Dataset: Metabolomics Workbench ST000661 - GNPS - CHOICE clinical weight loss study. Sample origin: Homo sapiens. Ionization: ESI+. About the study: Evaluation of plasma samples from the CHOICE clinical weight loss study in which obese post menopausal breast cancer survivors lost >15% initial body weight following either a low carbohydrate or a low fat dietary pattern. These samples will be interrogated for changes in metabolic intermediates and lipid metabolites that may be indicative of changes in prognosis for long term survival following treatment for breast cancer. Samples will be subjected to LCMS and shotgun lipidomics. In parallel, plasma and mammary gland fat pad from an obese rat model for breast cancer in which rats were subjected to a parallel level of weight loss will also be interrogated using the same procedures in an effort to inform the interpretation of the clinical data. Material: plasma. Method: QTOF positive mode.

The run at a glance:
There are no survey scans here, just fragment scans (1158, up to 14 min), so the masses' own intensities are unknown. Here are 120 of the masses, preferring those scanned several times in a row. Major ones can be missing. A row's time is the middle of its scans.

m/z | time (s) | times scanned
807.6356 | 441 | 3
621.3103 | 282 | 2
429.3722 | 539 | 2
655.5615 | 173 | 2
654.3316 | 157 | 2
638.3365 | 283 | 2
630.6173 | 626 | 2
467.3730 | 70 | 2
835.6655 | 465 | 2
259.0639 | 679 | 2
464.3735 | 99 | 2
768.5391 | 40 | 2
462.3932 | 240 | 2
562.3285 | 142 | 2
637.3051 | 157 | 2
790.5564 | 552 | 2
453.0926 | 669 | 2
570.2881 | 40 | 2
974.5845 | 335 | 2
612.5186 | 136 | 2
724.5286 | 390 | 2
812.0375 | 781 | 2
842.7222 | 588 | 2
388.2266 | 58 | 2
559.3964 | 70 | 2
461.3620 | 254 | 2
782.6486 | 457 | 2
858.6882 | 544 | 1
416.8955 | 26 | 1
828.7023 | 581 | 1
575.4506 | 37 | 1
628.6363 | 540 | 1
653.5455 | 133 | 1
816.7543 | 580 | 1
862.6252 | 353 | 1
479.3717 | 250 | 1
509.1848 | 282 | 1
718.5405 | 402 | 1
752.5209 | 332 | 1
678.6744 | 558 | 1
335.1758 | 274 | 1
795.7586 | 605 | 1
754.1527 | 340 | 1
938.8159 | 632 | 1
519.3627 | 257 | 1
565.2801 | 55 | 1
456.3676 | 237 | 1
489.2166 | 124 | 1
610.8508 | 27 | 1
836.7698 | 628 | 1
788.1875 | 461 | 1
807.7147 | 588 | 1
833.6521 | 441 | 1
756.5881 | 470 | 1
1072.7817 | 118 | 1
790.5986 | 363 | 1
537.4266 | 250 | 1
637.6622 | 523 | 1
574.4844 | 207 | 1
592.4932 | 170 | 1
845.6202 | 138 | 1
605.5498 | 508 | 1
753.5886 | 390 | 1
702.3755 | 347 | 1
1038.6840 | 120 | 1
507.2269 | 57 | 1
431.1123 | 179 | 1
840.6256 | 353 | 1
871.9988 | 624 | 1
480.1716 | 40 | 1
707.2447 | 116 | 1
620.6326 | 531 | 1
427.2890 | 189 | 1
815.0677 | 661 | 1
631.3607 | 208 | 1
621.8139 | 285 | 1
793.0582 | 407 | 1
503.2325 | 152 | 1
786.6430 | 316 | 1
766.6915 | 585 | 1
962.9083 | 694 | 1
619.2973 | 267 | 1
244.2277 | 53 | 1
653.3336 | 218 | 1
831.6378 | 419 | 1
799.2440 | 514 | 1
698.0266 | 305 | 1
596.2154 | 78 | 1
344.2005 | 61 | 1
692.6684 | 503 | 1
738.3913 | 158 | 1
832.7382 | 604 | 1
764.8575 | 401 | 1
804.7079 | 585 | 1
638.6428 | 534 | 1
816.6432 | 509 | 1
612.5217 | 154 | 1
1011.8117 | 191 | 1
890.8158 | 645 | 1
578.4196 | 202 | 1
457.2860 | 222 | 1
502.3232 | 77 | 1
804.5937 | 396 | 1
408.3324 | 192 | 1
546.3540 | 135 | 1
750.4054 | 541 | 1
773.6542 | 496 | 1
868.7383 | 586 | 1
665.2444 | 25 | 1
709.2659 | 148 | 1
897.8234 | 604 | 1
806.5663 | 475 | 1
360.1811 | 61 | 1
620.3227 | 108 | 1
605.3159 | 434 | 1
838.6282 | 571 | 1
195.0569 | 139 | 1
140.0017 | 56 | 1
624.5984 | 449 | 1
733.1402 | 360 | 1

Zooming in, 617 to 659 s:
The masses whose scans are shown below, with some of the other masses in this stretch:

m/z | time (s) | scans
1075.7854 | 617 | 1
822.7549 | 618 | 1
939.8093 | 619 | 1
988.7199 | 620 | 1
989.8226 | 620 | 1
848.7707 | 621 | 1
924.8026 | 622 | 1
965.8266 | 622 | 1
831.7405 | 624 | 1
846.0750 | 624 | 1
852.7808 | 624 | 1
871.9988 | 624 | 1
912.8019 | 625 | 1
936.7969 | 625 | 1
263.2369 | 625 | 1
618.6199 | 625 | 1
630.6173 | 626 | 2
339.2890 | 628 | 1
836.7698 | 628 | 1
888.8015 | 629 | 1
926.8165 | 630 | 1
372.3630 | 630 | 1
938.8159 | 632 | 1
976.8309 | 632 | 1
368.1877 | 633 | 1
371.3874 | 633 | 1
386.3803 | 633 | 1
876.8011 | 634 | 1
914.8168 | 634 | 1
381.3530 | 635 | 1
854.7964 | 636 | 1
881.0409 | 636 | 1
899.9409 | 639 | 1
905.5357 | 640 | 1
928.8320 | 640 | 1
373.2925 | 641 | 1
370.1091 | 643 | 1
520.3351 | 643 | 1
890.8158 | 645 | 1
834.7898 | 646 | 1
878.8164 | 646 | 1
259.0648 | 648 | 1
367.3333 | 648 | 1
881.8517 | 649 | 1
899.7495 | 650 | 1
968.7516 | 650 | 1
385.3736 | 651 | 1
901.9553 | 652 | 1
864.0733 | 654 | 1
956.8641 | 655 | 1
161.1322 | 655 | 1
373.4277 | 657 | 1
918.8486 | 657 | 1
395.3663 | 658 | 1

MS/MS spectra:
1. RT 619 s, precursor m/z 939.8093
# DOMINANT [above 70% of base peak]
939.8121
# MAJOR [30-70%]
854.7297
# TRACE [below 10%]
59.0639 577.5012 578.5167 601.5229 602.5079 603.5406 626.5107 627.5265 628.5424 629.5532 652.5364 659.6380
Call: Tentative composition C59H107N2O6+. This ion alone may not settle the call.
Peak formulas, by exact mass:
577.5012: C40H65O2+
578.5167: C36H68NO4+
601.5229: C39H69O4+
629.5532: C41H73O4+
854.7297: C54H96NO6+
939.8121: C59H107N2O6+ precursor

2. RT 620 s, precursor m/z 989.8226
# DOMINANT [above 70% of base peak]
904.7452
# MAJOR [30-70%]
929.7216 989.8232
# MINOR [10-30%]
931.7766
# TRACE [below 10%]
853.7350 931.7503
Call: Tentative composition C63H109N2O6+. This ion alone may not settle the call.
Peak formulas, by exact mass:
904.7452: C58H98NO6+
931.7503: C59H99N2O6+
931.7766: C61H103O6+
989.8232: C63H109N2O6+ precursor

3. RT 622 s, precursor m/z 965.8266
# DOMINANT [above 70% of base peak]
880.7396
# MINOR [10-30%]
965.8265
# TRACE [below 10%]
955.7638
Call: Tentative composition C61H109N2O6+. This ion alone may not settle the call.
Peak formulas, by exact mass:
880.7396: C56H98NO6+
965.8265: C61H109N2O6+ precursor

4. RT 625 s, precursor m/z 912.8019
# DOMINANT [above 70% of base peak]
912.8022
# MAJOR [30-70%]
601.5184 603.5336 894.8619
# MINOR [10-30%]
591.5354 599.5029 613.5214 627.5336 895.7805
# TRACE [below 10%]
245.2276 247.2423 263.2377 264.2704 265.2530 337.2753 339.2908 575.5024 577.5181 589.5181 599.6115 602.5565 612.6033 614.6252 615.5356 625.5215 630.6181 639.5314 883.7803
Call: triacylglycerol; TG 55:5; C58H102O6; [M+NH4]+.
Peak formulas, by exact mass:
245.2276: C18H29+
247.2423: C18H31+
263.2377: C18H31O+
264.2704: C18H34N+
265.2530: C18H33O+
337.2753: C21H37O3+
339.2908: C21H39O3+
575.5024: C37H67O4+
577.5181: C37H69O4+
589.5181: C38H69O4+
591.5354: C38H71O4+
599.5029: C39H67O4+
599.6115: C42H79O+
601.5184: C39H69O4+
603.5336: C39H71O4+
613.5214: C40H69O4+
614.6252: C42H80NO+
615.5356: C40H71O4+
625.5215: C41H69O4+
627.5336: C41H71O4+
630.6181: C42H80NO2+
883.7803: C57H103O6+
895.7805: C58H103O6+
912.8022: C58H106NO6+ precursor

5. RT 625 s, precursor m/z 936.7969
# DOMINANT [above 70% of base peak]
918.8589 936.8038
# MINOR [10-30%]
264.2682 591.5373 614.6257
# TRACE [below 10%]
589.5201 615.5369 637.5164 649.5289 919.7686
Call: Composition C60H106NO6+; not identified further.

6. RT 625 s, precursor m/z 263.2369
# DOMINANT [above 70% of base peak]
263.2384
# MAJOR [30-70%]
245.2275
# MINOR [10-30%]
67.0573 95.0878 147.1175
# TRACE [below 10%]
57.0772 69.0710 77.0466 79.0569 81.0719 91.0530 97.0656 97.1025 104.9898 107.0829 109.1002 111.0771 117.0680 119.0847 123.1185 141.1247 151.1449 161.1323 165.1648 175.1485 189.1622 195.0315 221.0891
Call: Composition C18H31O+; not identified further.

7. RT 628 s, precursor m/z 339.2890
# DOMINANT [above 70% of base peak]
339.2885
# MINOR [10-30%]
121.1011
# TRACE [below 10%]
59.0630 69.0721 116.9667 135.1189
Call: Tentative composition C21H39O3+.

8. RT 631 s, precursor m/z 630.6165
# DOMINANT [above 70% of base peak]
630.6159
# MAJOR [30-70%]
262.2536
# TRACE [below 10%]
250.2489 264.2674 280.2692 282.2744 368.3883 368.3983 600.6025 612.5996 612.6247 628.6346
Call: Tentatively the lipid Cer 42:2;O2 (C42H81NO3, [M+H-H2O]+). A better scan would help confirm this.
Peak formulas, by exact mass:
262.2536: C18H32N+
264.2674: C18H34N+
368.3883: C24H50NO+
630.6159: C42H80NO2+ precursor

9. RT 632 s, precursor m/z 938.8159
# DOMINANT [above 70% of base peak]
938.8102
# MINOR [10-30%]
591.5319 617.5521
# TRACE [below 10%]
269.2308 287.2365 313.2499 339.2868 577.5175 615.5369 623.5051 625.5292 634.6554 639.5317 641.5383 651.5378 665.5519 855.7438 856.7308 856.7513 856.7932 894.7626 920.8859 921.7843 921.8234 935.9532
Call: Formula only (level 4): ion C60H108NO6+; adduct uncertain.
Peak formulas, by exact mass:
287.2365: C20H31O+
577.5175: C37H69O4+
615.5369: C40H71O4+
617.5521: C40H73O4+
623.5051: C41H67O4+
651.5378: C43H71O4+
665.5519: C44H73O4+
855.7438: C55H99O6+
856.7308: C58H96O4+•
856.7513: C58H98NO3+
856.7932: C59H102NO2+
938.8102: C60H108NO6+ precursor

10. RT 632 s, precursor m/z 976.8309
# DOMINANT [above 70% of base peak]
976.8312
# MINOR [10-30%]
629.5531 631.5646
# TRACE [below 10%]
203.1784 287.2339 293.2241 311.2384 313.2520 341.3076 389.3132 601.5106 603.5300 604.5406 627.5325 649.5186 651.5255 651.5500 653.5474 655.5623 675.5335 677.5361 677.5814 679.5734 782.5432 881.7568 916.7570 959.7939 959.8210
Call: Composition C63H110NO6+; not identified further. Class: Glycerolipids.
Peak formulas, by exact mass:
311.2384: C22H31O+
313.2520: C22H33O+
604.5406: C39H72O4+•
627.5325: C41H71O4+
629.5531: C41H73O4+
631.5646: C41H75O4+
649.5186: C43H69O4+
651.5255: C42H69NO4+•
653.5474: C43H73O4+
675.5335: C45H71O4+
679.5734: C41H77NO6+•
881.7568: C57H101O6+
976.8312: C63H110NO6+ precursor

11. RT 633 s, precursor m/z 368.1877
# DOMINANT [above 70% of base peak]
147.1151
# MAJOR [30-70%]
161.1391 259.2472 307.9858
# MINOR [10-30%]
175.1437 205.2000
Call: Tentative composition C22H26NO4+. A better scan would help confirm this. Some main peaks are unassigned, so the spectrum may be mixed.

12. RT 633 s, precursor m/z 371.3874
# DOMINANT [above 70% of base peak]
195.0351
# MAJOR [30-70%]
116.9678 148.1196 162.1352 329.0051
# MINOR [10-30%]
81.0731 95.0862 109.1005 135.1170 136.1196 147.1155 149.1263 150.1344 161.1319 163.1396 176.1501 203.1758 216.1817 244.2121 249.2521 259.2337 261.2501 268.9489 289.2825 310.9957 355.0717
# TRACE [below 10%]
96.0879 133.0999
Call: Fragments with one fitting formula: 135.1170 C10H15+, 109.1005 C8H13+, 95.0862 C7H11+.

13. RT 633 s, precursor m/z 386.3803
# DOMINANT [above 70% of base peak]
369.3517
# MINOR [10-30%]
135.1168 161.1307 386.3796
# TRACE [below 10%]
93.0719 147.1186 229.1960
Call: Composition C27H48N+; not identified further.
Peak formulas, by exact mass:
135.1168: C10H15+
229.1960: C17H25+
369.3517: C27H45+
386.3796: C27H48N+ precursor

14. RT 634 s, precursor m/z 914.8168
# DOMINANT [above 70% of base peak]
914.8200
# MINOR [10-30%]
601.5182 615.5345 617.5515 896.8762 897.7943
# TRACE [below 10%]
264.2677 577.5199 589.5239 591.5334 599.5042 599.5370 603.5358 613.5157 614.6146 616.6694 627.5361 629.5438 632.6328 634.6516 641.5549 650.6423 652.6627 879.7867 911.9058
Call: Composition C58H108NO6+; not identified further. Class: Glycerolipids.
Peak formulas, by exact mass:
264.2677: C18H34N+
577.5199: C37H69O4+
591.5334: C38H71O4+
599.5042: C39H67O4+
599.5370: C40H71O3+
601.5182: C39H69O4+
603.5358: C39H71O4+
615.5345: C40H71O4+
617.5515: C40H73O4+
627.5361: C41H71O4+
632.6328: C42H82NO2+
634.6516: C42H84NO2+
641.5549: C42H73O4+
650.6423: C42H84NO3+
652.6627: C42H86NO3+
879.7867: C58H103O5+
897.7943: C58H105O6+
914.8200: C58H108NO6+ precursor

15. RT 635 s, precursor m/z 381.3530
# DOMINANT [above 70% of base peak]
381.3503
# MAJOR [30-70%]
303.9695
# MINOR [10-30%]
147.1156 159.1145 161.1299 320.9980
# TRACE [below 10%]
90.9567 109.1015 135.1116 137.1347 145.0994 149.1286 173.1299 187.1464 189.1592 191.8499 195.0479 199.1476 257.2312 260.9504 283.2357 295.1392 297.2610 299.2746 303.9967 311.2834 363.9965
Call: Fragments with one fitting formula: 149.1286 C6H17N2O2+, 109.1015 C8H13+.

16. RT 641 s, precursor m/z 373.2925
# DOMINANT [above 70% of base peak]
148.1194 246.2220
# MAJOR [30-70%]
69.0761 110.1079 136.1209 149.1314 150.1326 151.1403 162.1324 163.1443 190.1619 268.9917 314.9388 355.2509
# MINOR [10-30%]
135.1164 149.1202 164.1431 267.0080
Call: Fragments with one fitting formula: 164.1431 C11H18N+, 163.1443 C7H19N2O2+, 135.1164 C10H15+.

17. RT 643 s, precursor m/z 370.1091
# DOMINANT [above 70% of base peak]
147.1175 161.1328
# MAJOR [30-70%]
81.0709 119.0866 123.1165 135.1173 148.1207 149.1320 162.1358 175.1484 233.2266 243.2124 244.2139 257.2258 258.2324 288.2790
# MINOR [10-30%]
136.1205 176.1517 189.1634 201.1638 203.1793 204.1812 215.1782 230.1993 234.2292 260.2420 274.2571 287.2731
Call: Fragments with one fitting formula: 161.1328 C12H17+, 149.1320 C11H17+, 147.1175 C11H15+, 135.1173 C10H15+, 123.1165 C9H15+, 119.0866 C9H11+, 81.0709 C6H9+. Tentative formulas, best first: C17H22Cl2N3O2+, score 0.09.

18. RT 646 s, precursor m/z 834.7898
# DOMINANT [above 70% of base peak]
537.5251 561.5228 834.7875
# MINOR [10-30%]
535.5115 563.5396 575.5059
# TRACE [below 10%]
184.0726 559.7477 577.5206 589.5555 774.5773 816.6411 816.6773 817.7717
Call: C53H104NO5+; most likely C53H100O5 as [M+NH4]+. No structure assigned. Class: Glycerolipids.
Peak formulas, by exact mass:
535.5115: C35H67O3+
537.5251: C35H69O3+
561.5228: C37H69O3+
563.5396: C37H71O3+
577.5206: C37H69O4+
589.5555: C39H73O3+
834.7875: C53H104NO5+ precursor

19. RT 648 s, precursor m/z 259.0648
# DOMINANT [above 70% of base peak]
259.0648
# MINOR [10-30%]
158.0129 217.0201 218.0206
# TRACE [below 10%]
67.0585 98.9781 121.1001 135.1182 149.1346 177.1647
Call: Probably not a sample metabolite as such: iron adduct ion, FeC13H17NO+.

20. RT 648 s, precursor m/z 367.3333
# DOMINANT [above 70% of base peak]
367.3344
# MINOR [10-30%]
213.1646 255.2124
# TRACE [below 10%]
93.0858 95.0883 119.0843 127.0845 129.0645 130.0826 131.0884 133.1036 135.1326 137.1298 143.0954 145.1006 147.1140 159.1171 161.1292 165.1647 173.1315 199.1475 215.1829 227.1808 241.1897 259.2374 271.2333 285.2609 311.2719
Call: Tentative composition C27H43+. A better scan would help confirm this.

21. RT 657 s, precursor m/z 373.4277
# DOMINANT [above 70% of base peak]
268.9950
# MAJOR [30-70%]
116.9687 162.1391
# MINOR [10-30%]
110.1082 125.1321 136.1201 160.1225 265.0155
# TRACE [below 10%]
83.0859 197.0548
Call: Fragments with one fitting formula: 125.1321 C9H17+, 83.0859 C6H11+.

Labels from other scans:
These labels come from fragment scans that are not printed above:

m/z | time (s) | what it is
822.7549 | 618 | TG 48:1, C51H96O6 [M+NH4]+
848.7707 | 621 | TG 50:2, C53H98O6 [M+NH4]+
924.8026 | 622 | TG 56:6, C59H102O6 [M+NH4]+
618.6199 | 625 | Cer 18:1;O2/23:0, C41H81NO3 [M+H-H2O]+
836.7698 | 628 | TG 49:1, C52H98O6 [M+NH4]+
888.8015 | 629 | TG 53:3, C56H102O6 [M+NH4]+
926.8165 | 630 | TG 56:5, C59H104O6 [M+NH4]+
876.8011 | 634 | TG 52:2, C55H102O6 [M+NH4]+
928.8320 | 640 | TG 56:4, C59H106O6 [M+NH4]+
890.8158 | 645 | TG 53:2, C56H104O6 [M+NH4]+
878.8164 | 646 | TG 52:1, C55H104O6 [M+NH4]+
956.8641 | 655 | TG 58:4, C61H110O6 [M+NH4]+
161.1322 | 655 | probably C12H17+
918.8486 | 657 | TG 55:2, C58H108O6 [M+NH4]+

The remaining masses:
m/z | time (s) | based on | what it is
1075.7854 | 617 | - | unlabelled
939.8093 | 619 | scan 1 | tentatively C59H107N2O6+
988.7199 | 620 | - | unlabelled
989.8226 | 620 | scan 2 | tentatively C63H109N2O6+
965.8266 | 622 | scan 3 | tentatively C61H109N2O6+
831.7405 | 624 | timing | probably [M+H]+ of the molecule that gives 848.7707 (TG 50:2)
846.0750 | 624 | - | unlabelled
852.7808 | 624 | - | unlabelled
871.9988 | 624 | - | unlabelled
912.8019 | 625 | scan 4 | TG 55:5, C58H102O6 [M+NH4]+
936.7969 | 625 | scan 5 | probably C60H106NO6+
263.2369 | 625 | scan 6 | probably C18H31O+
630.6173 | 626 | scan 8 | tentatively Cer 42:2;O2, C42H81NO3 [M+H-H2O]+
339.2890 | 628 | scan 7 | tentatively C21H39O3+
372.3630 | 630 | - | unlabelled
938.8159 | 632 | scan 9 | C60H108NO6+
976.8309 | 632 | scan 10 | C63H110NO6+
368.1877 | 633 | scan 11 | tentatively C22H26NO4+ (the spectrum may be mixed)
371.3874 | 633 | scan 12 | unlabelled
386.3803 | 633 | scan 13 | C27H48N+
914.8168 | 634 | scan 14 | C58H108NO6+
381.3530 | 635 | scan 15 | unlabelled
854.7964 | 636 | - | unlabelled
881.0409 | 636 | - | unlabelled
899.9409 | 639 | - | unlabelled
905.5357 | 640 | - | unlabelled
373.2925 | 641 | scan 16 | unlabelled
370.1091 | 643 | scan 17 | unlabelled
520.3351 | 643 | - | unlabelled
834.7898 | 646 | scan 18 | probably C53H100O5 [M+NH4]+
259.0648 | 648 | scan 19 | probably an iron adduct ion
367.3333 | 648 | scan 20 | tentatively C27H43+
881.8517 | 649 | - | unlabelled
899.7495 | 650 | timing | probably [M+K]+ of the molecule that gives 878.8164 (TG 52:1)
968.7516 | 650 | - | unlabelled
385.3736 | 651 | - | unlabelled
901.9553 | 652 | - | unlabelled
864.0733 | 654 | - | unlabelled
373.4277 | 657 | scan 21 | unlabelled
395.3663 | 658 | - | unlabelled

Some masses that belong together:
- At 621 s, 2 masses probably come from one molecule, TG 50:2 (C53H98O6): 848.7707 [M+NH4]+ and 831.7405 [M+H]+.
- At 646 s, 2 masses probably come from one molecule, TG 52:1 (C55H104O6): 878.8164 [M+NH4]+ and 899.7495 [M+K]+.